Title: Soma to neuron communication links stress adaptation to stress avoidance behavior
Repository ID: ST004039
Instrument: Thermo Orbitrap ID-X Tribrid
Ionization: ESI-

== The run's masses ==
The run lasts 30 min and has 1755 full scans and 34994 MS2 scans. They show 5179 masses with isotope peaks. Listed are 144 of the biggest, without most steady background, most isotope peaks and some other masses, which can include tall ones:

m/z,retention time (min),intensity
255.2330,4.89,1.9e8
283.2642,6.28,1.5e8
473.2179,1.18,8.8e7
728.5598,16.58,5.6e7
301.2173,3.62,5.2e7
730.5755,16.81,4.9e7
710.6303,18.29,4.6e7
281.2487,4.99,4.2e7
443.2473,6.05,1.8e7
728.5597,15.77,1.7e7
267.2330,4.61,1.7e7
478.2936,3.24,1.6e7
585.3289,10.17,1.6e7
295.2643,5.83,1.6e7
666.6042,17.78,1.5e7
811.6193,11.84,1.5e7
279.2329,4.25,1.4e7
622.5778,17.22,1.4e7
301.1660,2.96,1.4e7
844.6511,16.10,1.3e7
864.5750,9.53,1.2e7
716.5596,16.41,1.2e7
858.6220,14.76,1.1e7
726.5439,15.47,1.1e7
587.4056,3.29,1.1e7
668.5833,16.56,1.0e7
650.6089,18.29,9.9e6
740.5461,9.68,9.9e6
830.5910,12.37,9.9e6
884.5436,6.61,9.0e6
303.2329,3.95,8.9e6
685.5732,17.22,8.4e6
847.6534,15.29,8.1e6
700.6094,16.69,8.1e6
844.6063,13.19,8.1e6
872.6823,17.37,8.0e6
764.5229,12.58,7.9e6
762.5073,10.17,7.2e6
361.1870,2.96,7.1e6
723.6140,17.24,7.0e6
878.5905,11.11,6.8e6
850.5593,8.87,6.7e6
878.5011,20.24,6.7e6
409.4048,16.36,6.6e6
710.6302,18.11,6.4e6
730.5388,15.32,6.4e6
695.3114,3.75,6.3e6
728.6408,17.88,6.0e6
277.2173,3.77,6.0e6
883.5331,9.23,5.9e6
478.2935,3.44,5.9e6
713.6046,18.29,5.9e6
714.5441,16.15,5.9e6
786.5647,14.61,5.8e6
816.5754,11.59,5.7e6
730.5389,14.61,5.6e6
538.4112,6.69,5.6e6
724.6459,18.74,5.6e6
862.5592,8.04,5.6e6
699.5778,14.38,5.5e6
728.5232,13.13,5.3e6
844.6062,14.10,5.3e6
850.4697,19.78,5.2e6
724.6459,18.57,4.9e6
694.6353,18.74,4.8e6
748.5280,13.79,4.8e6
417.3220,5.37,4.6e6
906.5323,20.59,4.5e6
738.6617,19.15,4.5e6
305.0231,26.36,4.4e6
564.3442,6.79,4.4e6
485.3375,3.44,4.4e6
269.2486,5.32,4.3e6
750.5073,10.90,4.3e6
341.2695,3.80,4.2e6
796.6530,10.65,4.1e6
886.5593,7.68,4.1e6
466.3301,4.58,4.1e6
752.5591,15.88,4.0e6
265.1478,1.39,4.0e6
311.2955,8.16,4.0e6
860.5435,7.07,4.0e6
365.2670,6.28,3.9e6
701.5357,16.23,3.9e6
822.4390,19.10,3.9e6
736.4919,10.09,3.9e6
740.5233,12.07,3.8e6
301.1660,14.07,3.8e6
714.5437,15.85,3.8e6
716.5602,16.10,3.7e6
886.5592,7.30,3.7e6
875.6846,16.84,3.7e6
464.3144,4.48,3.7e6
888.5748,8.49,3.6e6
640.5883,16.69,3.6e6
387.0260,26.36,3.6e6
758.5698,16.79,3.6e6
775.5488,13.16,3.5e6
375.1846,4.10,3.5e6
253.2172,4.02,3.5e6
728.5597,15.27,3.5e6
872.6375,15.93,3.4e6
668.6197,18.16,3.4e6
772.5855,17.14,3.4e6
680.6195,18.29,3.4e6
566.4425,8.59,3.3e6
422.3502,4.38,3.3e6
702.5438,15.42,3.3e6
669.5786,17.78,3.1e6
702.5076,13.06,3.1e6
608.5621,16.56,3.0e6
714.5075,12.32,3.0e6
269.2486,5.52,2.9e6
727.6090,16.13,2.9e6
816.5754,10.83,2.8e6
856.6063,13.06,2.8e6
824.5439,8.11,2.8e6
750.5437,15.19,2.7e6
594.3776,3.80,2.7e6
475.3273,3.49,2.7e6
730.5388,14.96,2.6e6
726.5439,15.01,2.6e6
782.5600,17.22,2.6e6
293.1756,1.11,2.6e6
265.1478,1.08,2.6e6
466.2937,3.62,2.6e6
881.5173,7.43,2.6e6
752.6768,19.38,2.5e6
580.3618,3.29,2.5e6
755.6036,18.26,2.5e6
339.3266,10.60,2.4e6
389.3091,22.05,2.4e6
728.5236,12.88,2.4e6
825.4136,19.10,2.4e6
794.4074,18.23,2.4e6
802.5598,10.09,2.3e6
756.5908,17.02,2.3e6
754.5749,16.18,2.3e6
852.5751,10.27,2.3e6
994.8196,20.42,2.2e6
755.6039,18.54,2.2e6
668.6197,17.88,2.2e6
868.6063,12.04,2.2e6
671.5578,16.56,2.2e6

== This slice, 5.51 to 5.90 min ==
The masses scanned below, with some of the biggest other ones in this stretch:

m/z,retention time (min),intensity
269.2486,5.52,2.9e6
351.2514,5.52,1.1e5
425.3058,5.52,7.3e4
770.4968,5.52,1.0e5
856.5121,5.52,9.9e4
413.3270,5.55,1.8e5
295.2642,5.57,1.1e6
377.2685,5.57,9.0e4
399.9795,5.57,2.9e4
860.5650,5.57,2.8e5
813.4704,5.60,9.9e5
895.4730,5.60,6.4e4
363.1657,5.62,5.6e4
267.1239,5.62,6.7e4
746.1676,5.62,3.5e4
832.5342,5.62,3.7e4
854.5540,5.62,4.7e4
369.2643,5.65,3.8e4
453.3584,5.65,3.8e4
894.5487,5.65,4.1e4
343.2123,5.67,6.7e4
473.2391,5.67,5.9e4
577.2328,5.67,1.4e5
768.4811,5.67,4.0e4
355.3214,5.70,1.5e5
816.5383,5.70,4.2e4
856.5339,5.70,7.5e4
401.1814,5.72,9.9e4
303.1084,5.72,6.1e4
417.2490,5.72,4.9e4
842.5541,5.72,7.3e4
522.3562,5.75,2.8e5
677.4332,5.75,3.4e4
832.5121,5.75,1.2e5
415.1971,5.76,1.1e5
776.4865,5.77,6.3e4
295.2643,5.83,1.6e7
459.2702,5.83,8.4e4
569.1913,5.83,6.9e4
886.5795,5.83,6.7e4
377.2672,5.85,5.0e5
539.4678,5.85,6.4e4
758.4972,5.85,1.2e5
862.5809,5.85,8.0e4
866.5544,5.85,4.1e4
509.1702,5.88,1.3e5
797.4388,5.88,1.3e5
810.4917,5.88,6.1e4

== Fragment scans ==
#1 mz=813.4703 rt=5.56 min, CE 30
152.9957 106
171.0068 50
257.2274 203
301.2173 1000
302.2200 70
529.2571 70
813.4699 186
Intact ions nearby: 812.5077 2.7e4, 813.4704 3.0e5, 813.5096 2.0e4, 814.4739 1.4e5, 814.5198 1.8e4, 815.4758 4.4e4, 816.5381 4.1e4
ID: Assigned product ions: 529.2571 C26H42O9P-, 301.2173 C20H29O2-, 257.2274 C19H29-, 152.9957 C3H6O5P-. The fragments point to phosphatidylglycerol (or its isomer BMP): PG 20:5_20:5, C46H71O10P, [M-H]-.

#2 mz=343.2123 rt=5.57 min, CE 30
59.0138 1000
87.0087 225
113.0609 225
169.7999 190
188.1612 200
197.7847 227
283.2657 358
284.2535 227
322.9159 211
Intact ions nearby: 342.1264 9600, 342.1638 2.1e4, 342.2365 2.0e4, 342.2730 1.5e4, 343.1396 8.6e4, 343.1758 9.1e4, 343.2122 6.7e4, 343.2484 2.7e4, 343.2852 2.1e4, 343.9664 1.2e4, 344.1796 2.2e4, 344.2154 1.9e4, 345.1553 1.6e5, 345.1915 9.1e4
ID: Ion formula C18H31O6-; adduct and structure open. A better scan would help confirm this. The spectrum may be mixed.

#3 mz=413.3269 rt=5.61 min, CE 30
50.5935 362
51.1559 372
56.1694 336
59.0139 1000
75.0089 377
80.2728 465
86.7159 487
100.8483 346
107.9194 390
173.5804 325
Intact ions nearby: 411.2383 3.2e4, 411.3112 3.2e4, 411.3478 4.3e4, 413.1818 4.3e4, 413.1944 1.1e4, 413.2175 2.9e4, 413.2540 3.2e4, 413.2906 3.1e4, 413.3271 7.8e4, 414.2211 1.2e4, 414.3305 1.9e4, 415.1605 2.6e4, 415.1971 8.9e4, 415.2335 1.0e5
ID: Ion formula C24H45O5-; adduct and structure open. Much of the strong signal is not assigned to this ion. The spectrum may be mixed.

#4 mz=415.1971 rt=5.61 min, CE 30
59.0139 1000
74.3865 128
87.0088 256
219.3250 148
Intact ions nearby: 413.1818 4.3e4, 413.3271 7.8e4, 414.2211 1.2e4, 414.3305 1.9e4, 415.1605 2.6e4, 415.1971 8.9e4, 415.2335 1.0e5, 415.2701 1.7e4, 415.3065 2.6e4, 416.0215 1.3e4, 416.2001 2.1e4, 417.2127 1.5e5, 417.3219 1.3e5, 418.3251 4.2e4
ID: Fragment formulas: 87.0088 C3H3O3-, 59.0139 C2H3O2-. Ion formula C20H31O9-; adduct and structure open. The spectrum may be mixed.

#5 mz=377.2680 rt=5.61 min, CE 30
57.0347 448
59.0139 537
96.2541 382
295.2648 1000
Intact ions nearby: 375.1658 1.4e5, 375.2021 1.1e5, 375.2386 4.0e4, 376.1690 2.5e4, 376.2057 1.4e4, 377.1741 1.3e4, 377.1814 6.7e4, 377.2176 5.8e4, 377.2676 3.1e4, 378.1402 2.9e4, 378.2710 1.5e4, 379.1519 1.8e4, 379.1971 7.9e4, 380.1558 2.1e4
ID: Assigned ions: 295.2648 C19H35O2-, 59.0139 C2H3O2-. Ion formula probably C23H37O4-. The spectrum may be mixed.

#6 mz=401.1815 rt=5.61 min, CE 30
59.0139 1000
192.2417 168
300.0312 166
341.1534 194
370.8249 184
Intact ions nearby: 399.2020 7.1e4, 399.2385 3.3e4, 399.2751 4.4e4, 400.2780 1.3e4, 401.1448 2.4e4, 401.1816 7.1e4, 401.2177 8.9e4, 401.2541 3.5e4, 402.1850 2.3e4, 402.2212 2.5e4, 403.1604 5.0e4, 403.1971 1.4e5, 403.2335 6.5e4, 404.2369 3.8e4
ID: Ion formula probably C19H29O9-. The spectrum may be mixed.

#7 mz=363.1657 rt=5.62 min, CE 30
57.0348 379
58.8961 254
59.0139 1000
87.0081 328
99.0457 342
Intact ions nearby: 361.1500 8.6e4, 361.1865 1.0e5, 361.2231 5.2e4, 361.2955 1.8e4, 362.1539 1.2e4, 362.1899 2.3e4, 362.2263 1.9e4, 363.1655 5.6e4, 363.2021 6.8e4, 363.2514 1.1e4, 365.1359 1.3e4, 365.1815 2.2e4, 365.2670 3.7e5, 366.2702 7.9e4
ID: Ion formula C16H27O9-; adduct and structure open.

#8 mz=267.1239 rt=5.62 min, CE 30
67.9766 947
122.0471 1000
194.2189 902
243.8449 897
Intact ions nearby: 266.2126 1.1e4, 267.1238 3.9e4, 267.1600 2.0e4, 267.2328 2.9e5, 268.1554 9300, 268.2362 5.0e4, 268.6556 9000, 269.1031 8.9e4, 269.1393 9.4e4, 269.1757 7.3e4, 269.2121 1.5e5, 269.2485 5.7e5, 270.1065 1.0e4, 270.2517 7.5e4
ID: Ion formula probably C14H19O5-. Another ion of the same compound would help confirm this. The spectrum may be mixed.

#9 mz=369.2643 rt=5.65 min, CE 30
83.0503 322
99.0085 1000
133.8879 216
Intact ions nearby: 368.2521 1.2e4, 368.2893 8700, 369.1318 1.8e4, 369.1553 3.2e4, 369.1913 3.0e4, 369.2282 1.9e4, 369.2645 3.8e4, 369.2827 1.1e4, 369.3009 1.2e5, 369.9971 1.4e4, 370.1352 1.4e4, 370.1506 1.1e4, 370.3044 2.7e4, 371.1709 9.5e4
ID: Ion formula C21H37O5-; adduct and structure open.

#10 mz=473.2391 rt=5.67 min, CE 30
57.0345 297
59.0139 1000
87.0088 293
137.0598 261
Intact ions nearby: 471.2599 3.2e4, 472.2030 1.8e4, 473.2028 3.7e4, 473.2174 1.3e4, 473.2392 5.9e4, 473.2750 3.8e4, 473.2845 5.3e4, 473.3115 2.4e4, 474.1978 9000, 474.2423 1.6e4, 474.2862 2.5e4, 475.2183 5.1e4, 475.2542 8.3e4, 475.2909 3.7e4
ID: Ion formula probably C23H37O10-. A better scan would help confirm this. The spectrum may be mixed.

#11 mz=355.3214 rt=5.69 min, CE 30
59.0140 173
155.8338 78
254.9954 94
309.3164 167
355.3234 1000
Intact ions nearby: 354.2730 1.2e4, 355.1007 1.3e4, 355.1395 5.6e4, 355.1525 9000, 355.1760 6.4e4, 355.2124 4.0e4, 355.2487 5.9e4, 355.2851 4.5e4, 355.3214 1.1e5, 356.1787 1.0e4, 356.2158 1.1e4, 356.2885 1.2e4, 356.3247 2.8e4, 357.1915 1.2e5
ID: Ion formula C22H43O3-; adduct and structure open.

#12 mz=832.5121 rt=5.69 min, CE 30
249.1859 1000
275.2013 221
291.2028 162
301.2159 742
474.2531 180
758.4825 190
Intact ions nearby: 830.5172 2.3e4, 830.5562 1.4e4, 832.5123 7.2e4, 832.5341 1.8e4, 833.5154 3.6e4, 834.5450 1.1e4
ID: C46H75NO10P-; most likely C44H72NO8P as [M+CH3COO]-. No structure assigned. Likely class: Glycerophospholipids.

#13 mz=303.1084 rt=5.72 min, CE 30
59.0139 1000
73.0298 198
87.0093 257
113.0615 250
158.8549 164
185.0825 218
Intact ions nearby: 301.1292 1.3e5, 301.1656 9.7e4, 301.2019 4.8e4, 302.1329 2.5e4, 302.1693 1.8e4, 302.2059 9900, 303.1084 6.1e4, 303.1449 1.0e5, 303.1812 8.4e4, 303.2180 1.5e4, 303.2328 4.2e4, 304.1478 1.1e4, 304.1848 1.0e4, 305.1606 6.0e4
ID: Ion formula C13H19O8-; adduct and structure open.

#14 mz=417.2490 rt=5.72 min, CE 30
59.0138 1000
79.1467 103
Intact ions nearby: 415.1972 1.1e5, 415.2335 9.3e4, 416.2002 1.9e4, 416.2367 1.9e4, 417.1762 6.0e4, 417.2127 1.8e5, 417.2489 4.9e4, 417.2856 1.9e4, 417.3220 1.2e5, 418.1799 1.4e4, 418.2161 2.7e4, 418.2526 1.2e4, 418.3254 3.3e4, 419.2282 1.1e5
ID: Ion formula C21H37O8-; adduct and structure open. A better scan would help confirm this. The spectrum may be mixed.

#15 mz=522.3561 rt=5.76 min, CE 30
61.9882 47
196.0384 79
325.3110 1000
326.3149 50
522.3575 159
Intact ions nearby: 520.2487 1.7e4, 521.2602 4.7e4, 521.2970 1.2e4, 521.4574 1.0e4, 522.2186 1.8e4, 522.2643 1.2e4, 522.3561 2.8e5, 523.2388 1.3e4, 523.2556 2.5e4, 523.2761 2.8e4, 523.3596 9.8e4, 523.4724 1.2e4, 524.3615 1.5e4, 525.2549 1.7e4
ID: Lipid: LPE 21:0 (C26H54NO7P, [M-H]-).

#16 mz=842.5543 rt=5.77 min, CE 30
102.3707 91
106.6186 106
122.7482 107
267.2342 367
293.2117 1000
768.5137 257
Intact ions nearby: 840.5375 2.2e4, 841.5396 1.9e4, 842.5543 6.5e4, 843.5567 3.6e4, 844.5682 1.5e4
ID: Ion formula C45H81NO11P-; adduct and structure open. Likely class: Glycerophospholipids.

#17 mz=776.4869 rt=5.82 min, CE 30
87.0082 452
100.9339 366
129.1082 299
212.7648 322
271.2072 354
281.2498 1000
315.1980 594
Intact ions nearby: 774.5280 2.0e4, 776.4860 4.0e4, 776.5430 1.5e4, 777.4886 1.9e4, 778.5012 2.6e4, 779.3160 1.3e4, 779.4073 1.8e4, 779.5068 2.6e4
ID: Ion formula probably C43H71NO9P-. Another ion of the same compound would help confirm this.

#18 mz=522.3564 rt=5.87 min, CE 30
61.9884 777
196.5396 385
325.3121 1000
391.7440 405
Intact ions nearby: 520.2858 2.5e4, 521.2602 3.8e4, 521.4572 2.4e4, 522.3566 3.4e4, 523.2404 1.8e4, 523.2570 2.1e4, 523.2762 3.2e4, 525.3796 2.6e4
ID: Ion formula probably C26H53NO7P-. Likely class: Glycerophospholipids.

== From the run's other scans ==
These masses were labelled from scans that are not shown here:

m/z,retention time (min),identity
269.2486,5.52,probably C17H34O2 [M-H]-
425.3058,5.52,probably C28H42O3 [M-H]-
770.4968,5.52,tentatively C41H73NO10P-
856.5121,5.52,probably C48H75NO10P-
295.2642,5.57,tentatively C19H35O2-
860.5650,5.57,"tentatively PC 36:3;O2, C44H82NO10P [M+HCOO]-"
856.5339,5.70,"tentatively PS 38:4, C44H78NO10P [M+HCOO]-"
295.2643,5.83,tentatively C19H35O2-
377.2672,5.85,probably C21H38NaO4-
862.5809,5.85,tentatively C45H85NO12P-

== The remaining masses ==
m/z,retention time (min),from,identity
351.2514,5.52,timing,probably [M-H+CH3COONa]- of the molecule that gives 269.2486 (C17H34O2)
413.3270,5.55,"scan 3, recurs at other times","probably C24H45O5- (the spectrum may be mixed) (perhaps background, or a peak's tail)"
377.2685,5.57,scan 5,tentatively C23H37O4- (the spectrum may be mixed)
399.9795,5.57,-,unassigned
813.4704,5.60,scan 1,"PG 20:5_20:5 or its isomer BMP, C46H71O10P [M-H]-"
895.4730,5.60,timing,probably [M-H+CH3COONa]- of the molecule that gives 813.4704 (PG 20:5_20:5 or its isomer BMP)
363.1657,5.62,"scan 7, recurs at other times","C16H27O9- (perhaps background, or a peak's tail)"
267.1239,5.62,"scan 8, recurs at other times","tentatively C14H19O5- (the spectrum may be mixed) (perhaps background, or a peak's tail)"
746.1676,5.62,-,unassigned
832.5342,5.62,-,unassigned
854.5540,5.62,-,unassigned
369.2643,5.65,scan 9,C21H37O5-
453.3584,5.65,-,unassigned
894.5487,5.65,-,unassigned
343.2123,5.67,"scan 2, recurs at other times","probably C18H31O6- (the spectrum may be mixed) (perhaps background, or a peak's tail)"
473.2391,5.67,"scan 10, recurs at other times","tentatively C23H37O10- (the spectrum may be mixed) (perhaps background, or a peak's tail)"
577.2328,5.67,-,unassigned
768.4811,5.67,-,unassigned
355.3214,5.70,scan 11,C22H43O3-
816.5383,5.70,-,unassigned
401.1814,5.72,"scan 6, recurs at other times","tentatively C19H29O9- (the spectrum may be mixed) (perhaps background, or a peak's tail)"
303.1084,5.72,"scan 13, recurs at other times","C13H19O8- (perhaps background, or a peak's tail)"
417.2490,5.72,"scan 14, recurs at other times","probably C21H37O8- (the spectrum may be mixed) (perhaps background, or a peak's tail)"
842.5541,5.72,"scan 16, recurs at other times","C45H81NO11P- (perhaps background, or a peak's tail)"
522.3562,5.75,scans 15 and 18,"LPE 21:0, C26H54NO7P [M-H]-"
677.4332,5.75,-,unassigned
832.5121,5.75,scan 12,probably C44H72NO8P [M+CH3COO]-
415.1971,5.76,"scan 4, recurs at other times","C20H31O9- (the spectrum may be mixed) (perhaps background, or a peak's tail)"
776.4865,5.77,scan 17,tentatively C43H71NO9P-
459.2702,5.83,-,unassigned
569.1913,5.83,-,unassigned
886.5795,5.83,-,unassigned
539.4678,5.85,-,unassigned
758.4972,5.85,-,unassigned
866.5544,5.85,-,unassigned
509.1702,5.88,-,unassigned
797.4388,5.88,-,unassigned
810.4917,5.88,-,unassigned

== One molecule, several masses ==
- At 5.52 min, 2 masses probably come from one molecule, C17H34O2: 269.2486 [M-H]- and 351.2514 [M-H+CH3COONa]-.
- At 5.60 min, 2 masses probably come from one molecule, PG 20:5_20:5 or its isomer BMP (C46H71O10P): 813.4704 [M-H]- and 895.4730 [M-H+CH3COONa]-.